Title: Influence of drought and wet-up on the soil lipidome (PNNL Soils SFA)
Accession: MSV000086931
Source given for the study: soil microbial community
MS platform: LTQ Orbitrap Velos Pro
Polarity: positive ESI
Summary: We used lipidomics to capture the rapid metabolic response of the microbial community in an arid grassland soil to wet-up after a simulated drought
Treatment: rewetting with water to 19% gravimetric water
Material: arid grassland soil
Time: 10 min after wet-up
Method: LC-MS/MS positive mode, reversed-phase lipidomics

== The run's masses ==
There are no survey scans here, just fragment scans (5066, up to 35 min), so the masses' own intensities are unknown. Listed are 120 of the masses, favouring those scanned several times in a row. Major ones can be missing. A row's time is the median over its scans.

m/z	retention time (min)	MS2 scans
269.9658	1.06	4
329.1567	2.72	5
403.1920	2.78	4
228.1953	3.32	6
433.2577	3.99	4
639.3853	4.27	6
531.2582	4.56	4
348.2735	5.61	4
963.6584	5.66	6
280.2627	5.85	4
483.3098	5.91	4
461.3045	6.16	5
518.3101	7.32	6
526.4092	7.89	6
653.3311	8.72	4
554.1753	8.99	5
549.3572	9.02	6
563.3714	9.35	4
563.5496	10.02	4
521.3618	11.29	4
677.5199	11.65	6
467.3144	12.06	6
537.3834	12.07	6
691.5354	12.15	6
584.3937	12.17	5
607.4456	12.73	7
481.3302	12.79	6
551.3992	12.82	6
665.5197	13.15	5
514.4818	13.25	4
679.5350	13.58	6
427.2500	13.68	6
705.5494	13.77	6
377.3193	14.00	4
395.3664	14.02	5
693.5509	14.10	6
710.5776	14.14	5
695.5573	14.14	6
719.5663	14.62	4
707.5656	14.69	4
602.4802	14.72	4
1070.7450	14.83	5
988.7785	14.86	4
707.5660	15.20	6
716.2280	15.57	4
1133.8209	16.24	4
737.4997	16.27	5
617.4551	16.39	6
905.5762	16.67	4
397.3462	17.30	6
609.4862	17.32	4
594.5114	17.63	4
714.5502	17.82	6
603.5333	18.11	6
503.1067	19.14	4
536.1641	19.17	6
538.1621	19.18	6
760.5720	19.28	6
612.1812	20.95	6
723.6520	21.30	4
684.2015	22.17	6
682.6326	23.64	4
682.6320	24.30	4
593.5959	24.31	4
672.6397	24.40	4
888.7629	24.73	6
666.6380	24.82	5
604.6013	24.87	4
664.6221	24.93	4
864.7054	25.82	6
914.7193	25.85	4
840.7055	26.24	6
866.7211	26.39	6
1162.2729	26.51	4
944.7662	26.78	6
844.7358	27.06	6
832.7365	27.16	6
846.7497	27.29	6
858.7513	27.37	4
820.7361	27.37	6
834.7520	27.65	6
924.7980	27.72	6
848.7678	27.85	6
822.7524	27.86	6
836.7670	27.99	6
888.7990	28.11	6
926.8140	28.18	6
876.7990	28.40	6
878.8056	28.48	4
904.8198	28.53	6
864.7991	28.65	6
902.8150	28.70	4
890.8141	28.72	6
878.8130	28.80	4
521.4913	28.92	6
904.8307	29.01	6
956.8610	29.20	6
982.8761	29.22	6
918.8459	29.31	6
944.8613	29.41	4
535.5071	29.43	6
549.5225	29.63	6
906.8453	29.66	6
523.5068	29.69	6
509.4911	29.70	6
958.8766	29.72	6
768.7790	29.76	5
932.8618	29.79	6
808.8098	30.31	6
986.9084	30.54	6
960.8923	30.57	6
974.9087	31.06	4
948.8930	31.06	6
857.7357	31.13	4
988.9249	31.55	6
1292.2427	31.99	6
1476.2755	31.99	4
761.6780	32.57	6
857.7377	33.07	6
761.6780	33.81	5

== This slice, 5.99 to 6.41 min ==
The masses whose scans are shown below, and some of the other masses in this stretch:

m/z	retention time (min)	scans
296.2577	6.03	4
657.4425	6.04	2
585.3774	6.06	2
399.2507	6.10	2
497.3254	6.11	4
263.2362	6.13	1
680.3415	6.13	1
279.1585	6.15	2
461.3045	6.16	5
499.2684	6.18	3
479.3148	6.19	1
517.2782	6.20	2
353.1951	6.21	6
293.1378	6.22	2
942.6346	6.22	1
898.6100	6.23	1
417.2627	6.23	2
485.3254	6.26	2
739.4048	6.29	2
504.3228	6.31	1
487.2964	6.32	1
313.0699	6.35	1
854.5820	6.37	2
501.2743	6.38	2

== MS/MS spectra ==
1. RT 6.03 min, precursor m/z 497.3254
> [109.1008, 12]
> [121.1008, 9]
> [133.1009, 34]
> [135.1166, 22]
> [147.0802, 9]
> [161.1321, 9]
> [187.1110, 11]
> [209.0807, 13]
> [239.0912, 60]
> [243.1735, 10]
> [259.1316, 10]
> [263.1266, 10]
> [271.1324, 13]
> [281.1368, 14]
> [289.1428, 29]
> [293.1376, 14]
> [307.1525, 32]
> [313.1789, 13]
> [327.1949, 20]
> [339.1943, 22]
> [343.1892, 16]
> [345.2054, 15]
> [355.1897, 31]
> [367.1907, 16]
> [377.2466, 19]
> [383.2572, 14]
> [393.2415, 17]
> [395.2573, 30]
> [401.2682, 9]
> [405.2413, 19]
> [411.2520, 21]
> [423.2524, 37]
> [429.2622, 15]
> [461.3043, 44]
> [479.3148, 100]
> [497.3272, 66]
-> The ion is C31H45O5+. (p = 0.95).
Fragment ions: 109.1008 = C8H13+ | 121.1008 = C9H13+ | 133.1009 = C10H13+ | 135.1166 = C10H15+ | 147.0802 = C10H11O+ | 161.1321 = C12H17+ | 187.1110 = C13H15O+ | 209.0807 = C11H13O4+ | 239.0912 = C12H15O5+ | 243.1735 = C17H23O+ | 259.1316 = C16H19O3+ | 263.1266 = C15H19O4+ | 271.1324 = C17H19O3+ | 281.1368 = C15H21O5+ | 289.1428 = C17H21O4+ | 293.1376 = C16H21O5+ | 307.1525 = C17H23O5+ | 313.1789 = C20H25O3+ | 327.1949 = C21H27O3+ | 339.1943 = C22H27O3+ | 343.1892 = C21H27O4+ | 345.2054 = C21H29O4+ | 355.1897 = C22H27O4+ | 367.1907 = C23H27O4+ | 377.2466 = C26H33O2+ | 383.2572 = C25H35O3+ | 393.2415 = C26H33O3+ | 395.2573 = C26H35O3+ | 401.2682 = C25H37O4+ | 411.2520 = C26H35O4+ | 423.2524 = C27H35O4+ | 429.2622 = C26H37O5+ | 461.3043 = C31H41O3+ | 479.3148 = C31H43O4+ | 497.3272 = precursor

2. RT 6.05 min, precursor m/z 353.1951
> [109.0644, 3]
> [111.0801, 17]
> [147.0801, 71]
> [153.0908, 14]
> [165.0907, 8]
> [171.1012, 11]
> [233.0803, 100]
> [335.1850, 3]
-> Likely formula C19H28O6 ([M+H]+, ion C19H29O6+). (p = 0.95).
Fragment ions: 111.0801 = C7H11O+ | 147.0801 = C10H11O+ | 153.0908 = C9H13O2+ | 165.0907 = C10H13O2+ | 171.1012 = C9H15O3+

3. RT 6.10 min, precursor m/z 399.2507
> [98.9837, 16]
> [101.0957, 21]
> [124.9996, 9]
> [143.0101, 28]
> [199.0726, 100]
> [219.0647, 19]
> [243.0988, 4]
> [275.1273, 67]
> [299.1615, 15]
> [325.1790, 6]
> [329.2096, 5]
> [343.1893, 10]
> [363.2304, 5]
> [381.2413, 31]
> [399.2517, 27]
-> Best ion formula, uncertain: C25H35O4+.

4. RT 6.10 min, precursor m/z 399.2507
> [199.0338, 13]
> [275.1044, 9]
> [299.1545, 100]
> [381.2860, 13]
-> Best ion formula, uncertain: C18H40O7P+. A better scan would help confirm this. Much of the strong signal is not assigned to this ion.

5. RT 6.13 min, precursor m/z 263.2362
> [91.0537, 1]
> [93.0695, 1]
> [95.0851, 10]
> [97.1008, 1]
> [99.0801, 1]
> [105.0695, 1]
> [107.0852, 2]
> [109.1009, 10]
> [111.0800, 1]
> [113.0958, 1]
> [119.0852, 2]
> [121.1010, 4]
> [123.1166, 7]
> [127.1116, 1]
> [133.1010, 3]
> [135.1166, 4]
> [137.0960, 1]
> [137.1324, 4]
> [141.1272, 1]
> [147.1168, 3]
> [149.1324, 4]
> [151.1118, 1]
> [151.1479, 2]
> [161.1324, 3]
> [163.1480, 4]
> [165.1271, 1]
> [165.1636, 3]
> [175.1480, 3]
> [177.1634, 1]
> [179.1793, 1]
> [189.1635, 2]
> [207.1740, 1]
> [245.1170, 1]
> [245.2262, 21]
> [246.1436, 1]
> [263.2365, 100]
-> The ion is C18H31O+. (p = 1.00). Class: Fatty Acyls.
Fragment ions: 93.0695 = C7H9+ | 95.0851 = C7H11+ | 97.1008 = C7H13+ | 99.0801 = C6H11O+ | 105.0695 = C8H9+ | 107.0852 = C8H11+ | 109.1009 = C8H13+ | 113.0958 = C7H13O+ | 119.0852 = C9H11+ | 121.1010 = C9H13+ | 123.1166 = C9H15+ | 127.1116 = C8H15O+ | 133.1010 = C10H13+ | 135.1166 = C10H15+ | 137.0960 = C9H13O+ | 137.1324 = C10H17+ | 147.1168 = C11H15+ | 149.1324 = C11H17+ | 151.1479 = C11H19+ | 161.1324 = C12H17+ | 163.1480 = C12H19+ | 165.1636 = C12H21+ | 175.1480 = C13H19+ | 177.1634 = C13H21+ | 179.1793 = C13H23+ | 189.1635 = C14H21+ | 245.2262 = C18H29+ | 263.2365 = precursor

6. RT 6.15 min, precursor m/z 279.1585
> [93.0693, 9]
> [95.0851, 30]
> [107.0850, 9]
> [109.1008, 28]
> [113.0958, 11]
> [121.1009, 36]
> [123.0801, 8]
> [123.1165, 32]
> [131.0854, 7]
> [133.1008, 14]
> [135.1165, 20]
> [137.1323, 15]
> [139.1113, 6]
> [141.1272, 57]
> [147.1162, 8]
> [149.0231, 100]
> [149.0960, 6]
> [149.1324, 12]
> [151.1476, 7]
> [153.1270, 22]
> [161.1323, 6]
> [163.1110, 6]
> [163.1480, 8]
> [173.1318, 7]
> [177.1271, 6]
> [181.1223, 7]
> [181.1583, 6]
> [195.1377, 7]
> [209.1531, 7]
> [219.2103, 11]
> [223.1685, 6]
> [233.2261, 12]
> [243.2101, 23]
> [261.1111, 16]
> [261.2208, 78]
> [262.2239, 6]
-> Likely formula C16H22O4 ([M+H]+, ion C16H23O4+). (p = 1.00). Class: Benzene and substituted derivatives.
Candidates for C16H22O4 [M+H]+, with the chance of each: Octyl hydrogen phthalate, CCCCCCCCOC(=O)c1ccccc1C(=O)O: 0.16 | Dibutyl phthalate, CCCCOC(=O)c1ccccc1C(=O)OCCCC: 0.05 | Diisobutyl phthalate, CC(C)COC(=O)c1ccccc1C(=O)OCC(C)C: 0.04 | MEHP, CCCCC(CC)COC(=O)c1ccccc1C(=O)O: 0.04 | not listed: 0.71
Fragment ions: 93.0693 = C7H9+ | 95.0851 = C7H11+ | 107.0850 = C8H11+ | 109.1008 = C8H13+ | 113.0958 = C7H13O+ | 121.1009 = C9H13+ | 123.0801 = C8H11O+ | 123.1165 = C9H15+ | 131.0854 = C10H11+ | 133.1008 = C10H13+ | 135.1165 = C10H15+ | 137.1323 = C10H17+ | 139.1113 = C9H15O+ | 141.1272 = C9H17O+ | 147.1162 = C11H15+ | 149.0231 = C8H5O3+ | 149.0960 = C10H13O+ | 149.1324 = C11H17+ | 151.1476 = C11H19+ | 153.1270 = C10H17O+ | 161.1323 = C12H17+ | 163.1110 = C11H15O+ | 163.1480 = C12H19+ | 173.1318 = C13H17+ | 177.1271 = C12H17O+ | 181.1223 = C11H17O2+ | 181.1583 = C12H21O+ | 195.1377 = C12H19O2+ | 209.1531 = C13H21O2+ | 223.1685 = C14H23O2+

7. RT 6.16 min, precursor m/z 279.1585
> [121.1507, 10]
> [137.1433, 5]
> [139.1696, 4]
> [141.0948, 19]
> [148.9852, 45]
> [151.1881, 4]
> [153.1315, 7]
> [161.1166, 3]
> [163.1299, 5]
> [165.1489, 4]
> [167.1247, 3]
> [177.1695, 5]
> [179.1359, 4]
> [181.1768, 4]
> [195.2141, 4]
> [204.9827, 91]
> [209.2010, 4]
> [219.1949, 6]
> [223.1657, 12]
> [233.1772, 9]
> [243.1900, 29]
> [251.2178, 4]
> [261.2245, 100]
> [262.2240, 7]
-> Best ion formula, uncertain: C16H23O4+. A better scan would help confirm this. Much of the strong signal is not assigned to this ion.

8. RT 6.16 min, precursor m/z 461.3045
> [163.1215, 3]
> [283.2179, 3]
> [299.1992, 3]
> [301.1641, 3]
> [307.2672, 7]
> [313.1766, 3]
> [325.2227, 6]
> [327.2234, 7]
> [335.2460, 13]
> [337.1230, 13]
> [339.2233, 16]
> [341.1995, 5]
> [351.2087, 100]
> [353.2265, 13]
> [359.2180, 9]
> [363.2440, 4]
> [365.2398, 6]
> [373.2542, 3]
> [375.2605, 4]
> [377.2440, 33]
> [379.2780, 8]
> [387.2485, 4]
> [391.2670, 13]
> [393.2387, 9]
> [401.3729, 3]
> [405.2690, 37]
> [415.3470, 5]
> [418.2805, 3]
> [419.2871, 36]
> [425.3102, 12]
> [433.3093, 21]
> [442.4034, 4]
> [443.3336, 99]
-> Best ion formula, uncertain: C31H41O3+. Possibly formed in the source. Much of the strong signal is not assigned to this ion.

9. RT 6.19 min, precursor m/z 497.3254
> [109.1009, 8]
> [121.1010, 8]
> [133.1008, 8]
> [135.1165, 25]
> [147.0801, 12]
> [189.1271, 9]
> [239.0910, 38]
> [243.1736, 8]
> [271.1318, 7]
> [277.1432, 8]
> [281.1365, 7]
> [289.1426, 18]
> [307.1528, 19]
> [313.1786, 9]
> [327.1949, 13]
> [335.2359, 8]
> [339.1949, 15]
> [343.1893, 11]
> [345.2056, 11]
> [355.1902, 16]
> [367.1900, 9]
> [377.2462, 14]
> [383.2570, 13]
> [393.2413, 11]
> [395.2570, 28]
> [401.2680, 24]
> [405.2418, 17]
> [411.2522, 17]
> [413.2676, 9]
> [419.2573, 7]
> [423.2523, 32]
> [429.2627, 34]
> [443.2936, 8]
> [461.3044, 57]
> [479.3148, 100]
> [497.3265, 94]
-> The ion is C31H45O5+. (p = 0.98).
Fragment ions: 109.1009 = C8H13+ | 121.1010 = C9H13+ | 133.1008 = C10H13+ | 135.1165 = C10H15+ | 147.0801 = C10H11O+ | 189.1271 = C13H17O+ | 239.0910 = C12H15O5+ | 243.1736 = C17H23O+ | 271.1318 = C17H19O3+ | 277.1432 = C16H21O4+ | 281.1365 = C15H21O5+ | 289.1426 = C17H21O4+ | 307.1528 = C17H23O5+ | 313.1786 = C20H25O3+ | 327.1949 = C21H27O3+ | 335.2359 = C24H31O+ | 339.1949 = C22H27O3+ | 343.1893 = C21H27O4+ | 345.2056 = C21H29O4+ | 355.1902 = C22H27O4+ | 367.1900 = C23H27O4+ | 377.2462 = C26H33O2+ | 383.2570 = C25H35O3+ | 393.2413 = C26H33O3+ | 395.2570 = C26H35O3+ | 401.2680 = C25H37O4+ | 411.2522 = C26H35O4+ | 413.2676 = C26H37O4+ | 419.2573 = C28H35O3+ | 423.2523 = C27H35O4+ | 429.2627 = C26H37O5+ | 443.2936 = C31H39O2+ | 461.3044 = C31H41O3+ | 479.3148 = C31H43O4+ | 497.3265 = precursor

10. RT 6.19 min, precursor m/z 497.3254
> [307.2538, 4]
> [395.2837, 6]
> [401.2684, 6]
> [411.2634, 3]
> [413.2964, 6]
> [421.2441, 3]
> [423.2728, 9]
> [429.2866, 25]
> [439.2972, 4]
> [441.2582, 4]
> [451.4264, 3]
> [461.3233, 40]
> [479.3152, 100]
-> The ion is C31H45O5+. A better scan would help confirm this. (p = 0.96).
Fragment ions: 401.2684 = C25H37O4+ | 479.3152 = C31H43O4+

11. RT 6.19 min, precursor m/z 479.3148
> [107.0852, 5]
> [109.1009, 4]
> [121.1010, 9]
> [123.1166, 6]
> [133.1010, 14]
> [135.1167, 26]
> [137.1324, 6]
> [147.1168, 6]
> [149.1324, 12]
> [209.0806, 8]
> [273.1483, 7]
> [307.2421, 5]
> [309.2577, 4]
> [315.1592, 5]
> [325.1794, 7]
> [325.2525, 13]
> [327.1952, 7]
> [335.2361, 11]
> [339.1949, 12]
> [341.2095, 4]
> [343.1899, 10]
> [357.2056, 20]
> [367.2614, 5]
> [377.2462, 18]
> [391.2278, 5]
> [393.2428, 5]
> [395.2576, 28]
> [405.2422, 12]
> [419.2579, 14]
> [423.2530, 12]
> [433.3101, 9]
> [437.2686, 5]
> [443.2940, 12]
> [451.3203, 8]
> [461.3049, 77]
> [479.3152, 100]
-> The ion is C31H43O4+. Another ion of the same compound would help confirm this. (p = 0.92).
Fragment ions: 107.0852 = C8H11+ | 109.1009 = C8H13+ | 121.1010 = C9H13+ | 123.1166 = C9H15+ | 133.1010 = C10H13+ | 135.1167 = C10H15+ | 137.1324 = C10H17+ | 147.1168 = C11H15+ | 149.1324 = C11H17+ | 209.0806 = C11H13O4+ | 273.1483 = C17H21O3+ | 307.2421 = C23H31+ | 309.2577 = C23H33+ | 315.1592 = C19H23O4+ | 325.1794 = C21H25O3+ | 325.2525 = C23H33O+ | 327.1952 = C21H27O3+ | 335.2361 = C24H31O+ | 339.1949 = C22H27O3+ | 341.2095 = C22H29O3+ | 343.1899 = C21H27O4+ | 357.2056 = C22H29O4+ | 367.2614 = C25H35O2+ | 377.2462 = C26H33O2+ | 393.2428 = C26H33O3+ | 395.2576 = C26H35O3+ | 405.2422 = C27H33O3+ | 419.2579 = C28H35O3+ | 423.2530 = C27H35O4+ | 433.3101 = C30H41O2+ | 437.2686 = C28H37O4+ | 443.2940 = C31H39O2+ | 451.3203 = C30H43O3+ | 461.3049 = C31H41O3+ | 479.3152 = precursor

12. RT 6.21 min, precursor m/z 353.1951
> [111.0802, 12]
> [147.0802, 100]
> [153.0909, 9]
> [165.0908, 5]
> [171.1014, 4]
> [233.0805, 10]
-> Likely formula C19H28O6 ([M+H]+, ion C19H29O6+). (p = 0.96).
Fragment ions: 111.0802 = C7H11O+ | 147.0802 = C10H11O+ | 153.0909 = C9H13O2+ | 165.0908 = C10H13O2+

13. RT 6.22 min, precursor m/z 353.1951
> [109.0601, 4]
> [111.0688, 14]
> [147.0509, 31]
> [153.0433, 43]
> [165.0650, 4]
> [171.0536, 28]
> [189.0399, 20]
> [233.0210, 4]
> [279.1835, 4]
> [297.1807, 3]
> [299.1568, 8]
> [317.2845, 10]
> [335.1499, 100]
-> The ion is C19H29O6+. A better scan would help confirm this. Much of the strong signal is not assigned to this ion.

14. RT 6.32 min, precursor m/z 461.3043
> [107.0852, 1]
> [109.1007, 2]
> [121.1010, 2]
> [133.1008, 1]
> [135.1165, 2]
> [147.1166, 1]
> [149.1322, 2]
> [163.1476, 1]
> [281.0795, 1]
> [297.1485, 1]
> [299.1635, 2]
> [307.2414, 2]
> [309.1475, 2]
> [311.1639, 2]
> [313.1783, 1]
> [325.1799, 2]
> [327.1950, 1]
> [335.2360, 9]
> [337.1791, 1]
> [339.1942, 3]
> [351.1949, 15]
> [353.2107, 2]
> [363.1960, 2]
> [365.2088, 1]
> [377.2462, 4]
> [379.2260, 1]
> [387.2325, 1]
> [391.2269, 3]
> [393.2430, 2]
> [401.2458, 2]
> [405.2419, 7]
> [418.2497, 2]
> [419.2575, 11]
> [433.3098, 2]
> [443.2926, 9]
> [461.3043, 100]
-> Formula only (level 4): ion C31H41O3+; adduct uncertain.
Fragment ions: 107.0852 = C8H11+ | 109.1007 = C8H13+ | 121.1010 = C9H13+ | 133.1008 = C10H13+ | 135.1165 = C10H15+ | 147.1166 = C11H15+ | 149.1322 = C11H17+ | 163.1476 = C12H19+ | 297.1485 = C19H21O3+ | 299.1635 = C19H23O3+ | 307.2414 = C23H31+ | 309.1475 = C20H21O3+ | 311.1639 = C20H23O3+ | 313.1783 = C20H25O3+ | 325.1799 = C21H25O3+ | 327.1950 = C21H27O3+ | 335.2360 = C24H31O+ | 337.1791 = C22H25O3+ | 339.1942 = C22H27O3+ | 351.1949 = C23H27O3+ | 353.2107 = C23H29O3+ | 363.1960 = C24H27O3+ | 365.2088 = C24H29O3+ | 377.2462 = C26H33O2+ | 379.2260 = C25H31O3+ | 387.2325 = C27H31O2+ | 391.2269 = C26H31O3+ | 393.2430 = C26H33O3+ | 401.2458 = C28H33O2+ | 405.2419 = C27H33O3+ | 418.2497 = C28H34O3+• | 419.2575 = C28H35O3+ | 433.3098 = C30H41O2+ | 443.2926 = C31H39O2+ | 461.3043 = precursor

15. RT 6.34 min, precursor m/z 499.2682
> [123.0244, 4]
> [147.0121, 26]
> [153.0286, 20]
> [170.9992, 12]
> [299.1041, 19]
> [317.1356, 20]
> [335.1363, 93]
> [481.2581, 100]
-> Neutral losses: H2O to 481.2581. Small ions: 153.0286 C6H5N2O3+. No formula scored well. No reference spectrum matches.

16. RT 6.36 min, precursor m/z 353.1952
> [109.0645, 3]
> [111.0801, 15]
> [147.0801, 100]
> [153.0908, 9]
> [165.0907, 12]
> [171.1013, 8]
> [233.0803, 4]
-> Likely formula C19H28O6 ([M+H]+, ion C19H29O6+). (p = 0.97).
Fragment ions: 111.0801 = C7H11O+ | 147.0801 = C10H11O+ | 153.0908 = C9H13O2+ | 165.0907 = C10H13O2+ | 171.1013 = C9H15O3+

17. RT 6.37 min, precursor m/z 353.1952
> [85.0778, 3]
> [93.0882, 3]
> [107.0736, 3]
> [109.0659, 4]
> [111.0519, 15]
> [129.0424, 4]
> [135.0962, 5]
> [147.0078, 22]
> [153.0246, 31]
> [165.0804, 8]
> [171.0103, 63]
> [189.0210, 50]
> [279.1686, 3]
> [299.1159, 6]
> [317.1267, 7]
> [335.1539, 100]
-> The ion is C19H29O6+. A better scan would help confirm this. Much of the strong signal is not assigned to this ion.

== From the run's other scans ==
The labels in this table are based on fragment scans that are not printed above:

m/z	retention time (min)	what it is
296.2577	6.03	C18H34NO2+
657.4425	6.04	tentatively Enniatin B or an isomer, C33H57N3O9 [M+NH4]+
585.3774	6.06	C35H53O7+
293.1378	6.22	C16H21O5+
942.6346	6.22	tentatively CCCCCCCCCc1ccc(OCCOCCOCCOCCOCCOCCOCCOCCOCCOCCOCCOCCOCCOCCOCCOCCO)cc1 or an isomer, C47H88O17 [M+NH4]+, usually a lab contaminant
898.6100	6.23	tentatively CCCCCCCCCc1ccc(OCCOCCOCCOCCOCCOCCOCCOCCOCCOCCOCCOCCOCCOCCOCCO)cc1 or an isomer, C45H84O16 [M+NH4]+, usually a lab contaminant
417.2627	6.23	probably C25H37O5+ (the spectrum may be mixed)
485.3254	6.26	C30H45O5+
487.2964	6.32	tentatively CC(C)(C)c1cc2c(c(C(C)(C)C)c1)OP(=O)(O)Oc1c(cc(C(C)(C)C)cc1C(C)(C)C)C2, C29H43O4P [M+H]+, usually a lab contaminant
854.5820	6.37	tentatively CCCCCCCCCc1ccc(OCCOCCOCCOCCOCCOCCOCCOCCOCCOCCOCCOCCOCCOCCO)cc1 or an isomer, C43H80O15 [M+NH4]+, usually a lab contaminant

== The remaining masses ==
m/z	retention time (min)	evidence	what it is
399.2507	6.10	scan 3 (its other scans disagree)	tentatively C25H35O4+
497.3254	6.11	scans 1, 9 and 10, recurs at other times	C31H45O5+ (perhaps background, or a peak's tail)
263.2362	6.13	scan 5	C18H31O+
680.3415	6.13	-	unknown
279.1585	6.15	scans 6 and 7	probably C16H22O4 [M+H]+
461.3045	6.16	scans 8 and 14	tentatively C31H41O3+ (the spectrum may be mixed)
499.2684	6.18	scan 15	unknown
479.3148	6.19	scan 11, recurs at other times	probably C31H43O4+ (perhaps background, or a peak's tail)
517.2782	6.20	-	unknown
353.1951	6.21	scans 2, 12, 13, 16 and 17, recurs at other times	probably C19H28O6 [M+H]+ (perhaps background, or a peak's tail)
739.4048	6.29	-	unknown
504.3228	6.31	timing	probably [M+NH4]+ of the molecule that gives 487.2964 (C29H43O4P), usually a lab contaminant
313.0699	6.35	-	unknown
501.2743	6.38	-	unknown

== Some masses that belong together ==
- At 6.32 min, 2 masses probably come from one molecule, tentatively CC(C)(C)c1cc2c(c(C(C)(C)C)c1)OP(=O)(O)Oc1c(cc(C(C)(C)C)cc1C(C)(C)C)C2 (C29H43O4P), usually a lab contaminant: 487.2964 [M+H]+ and 504.3228 [M+NH4]+.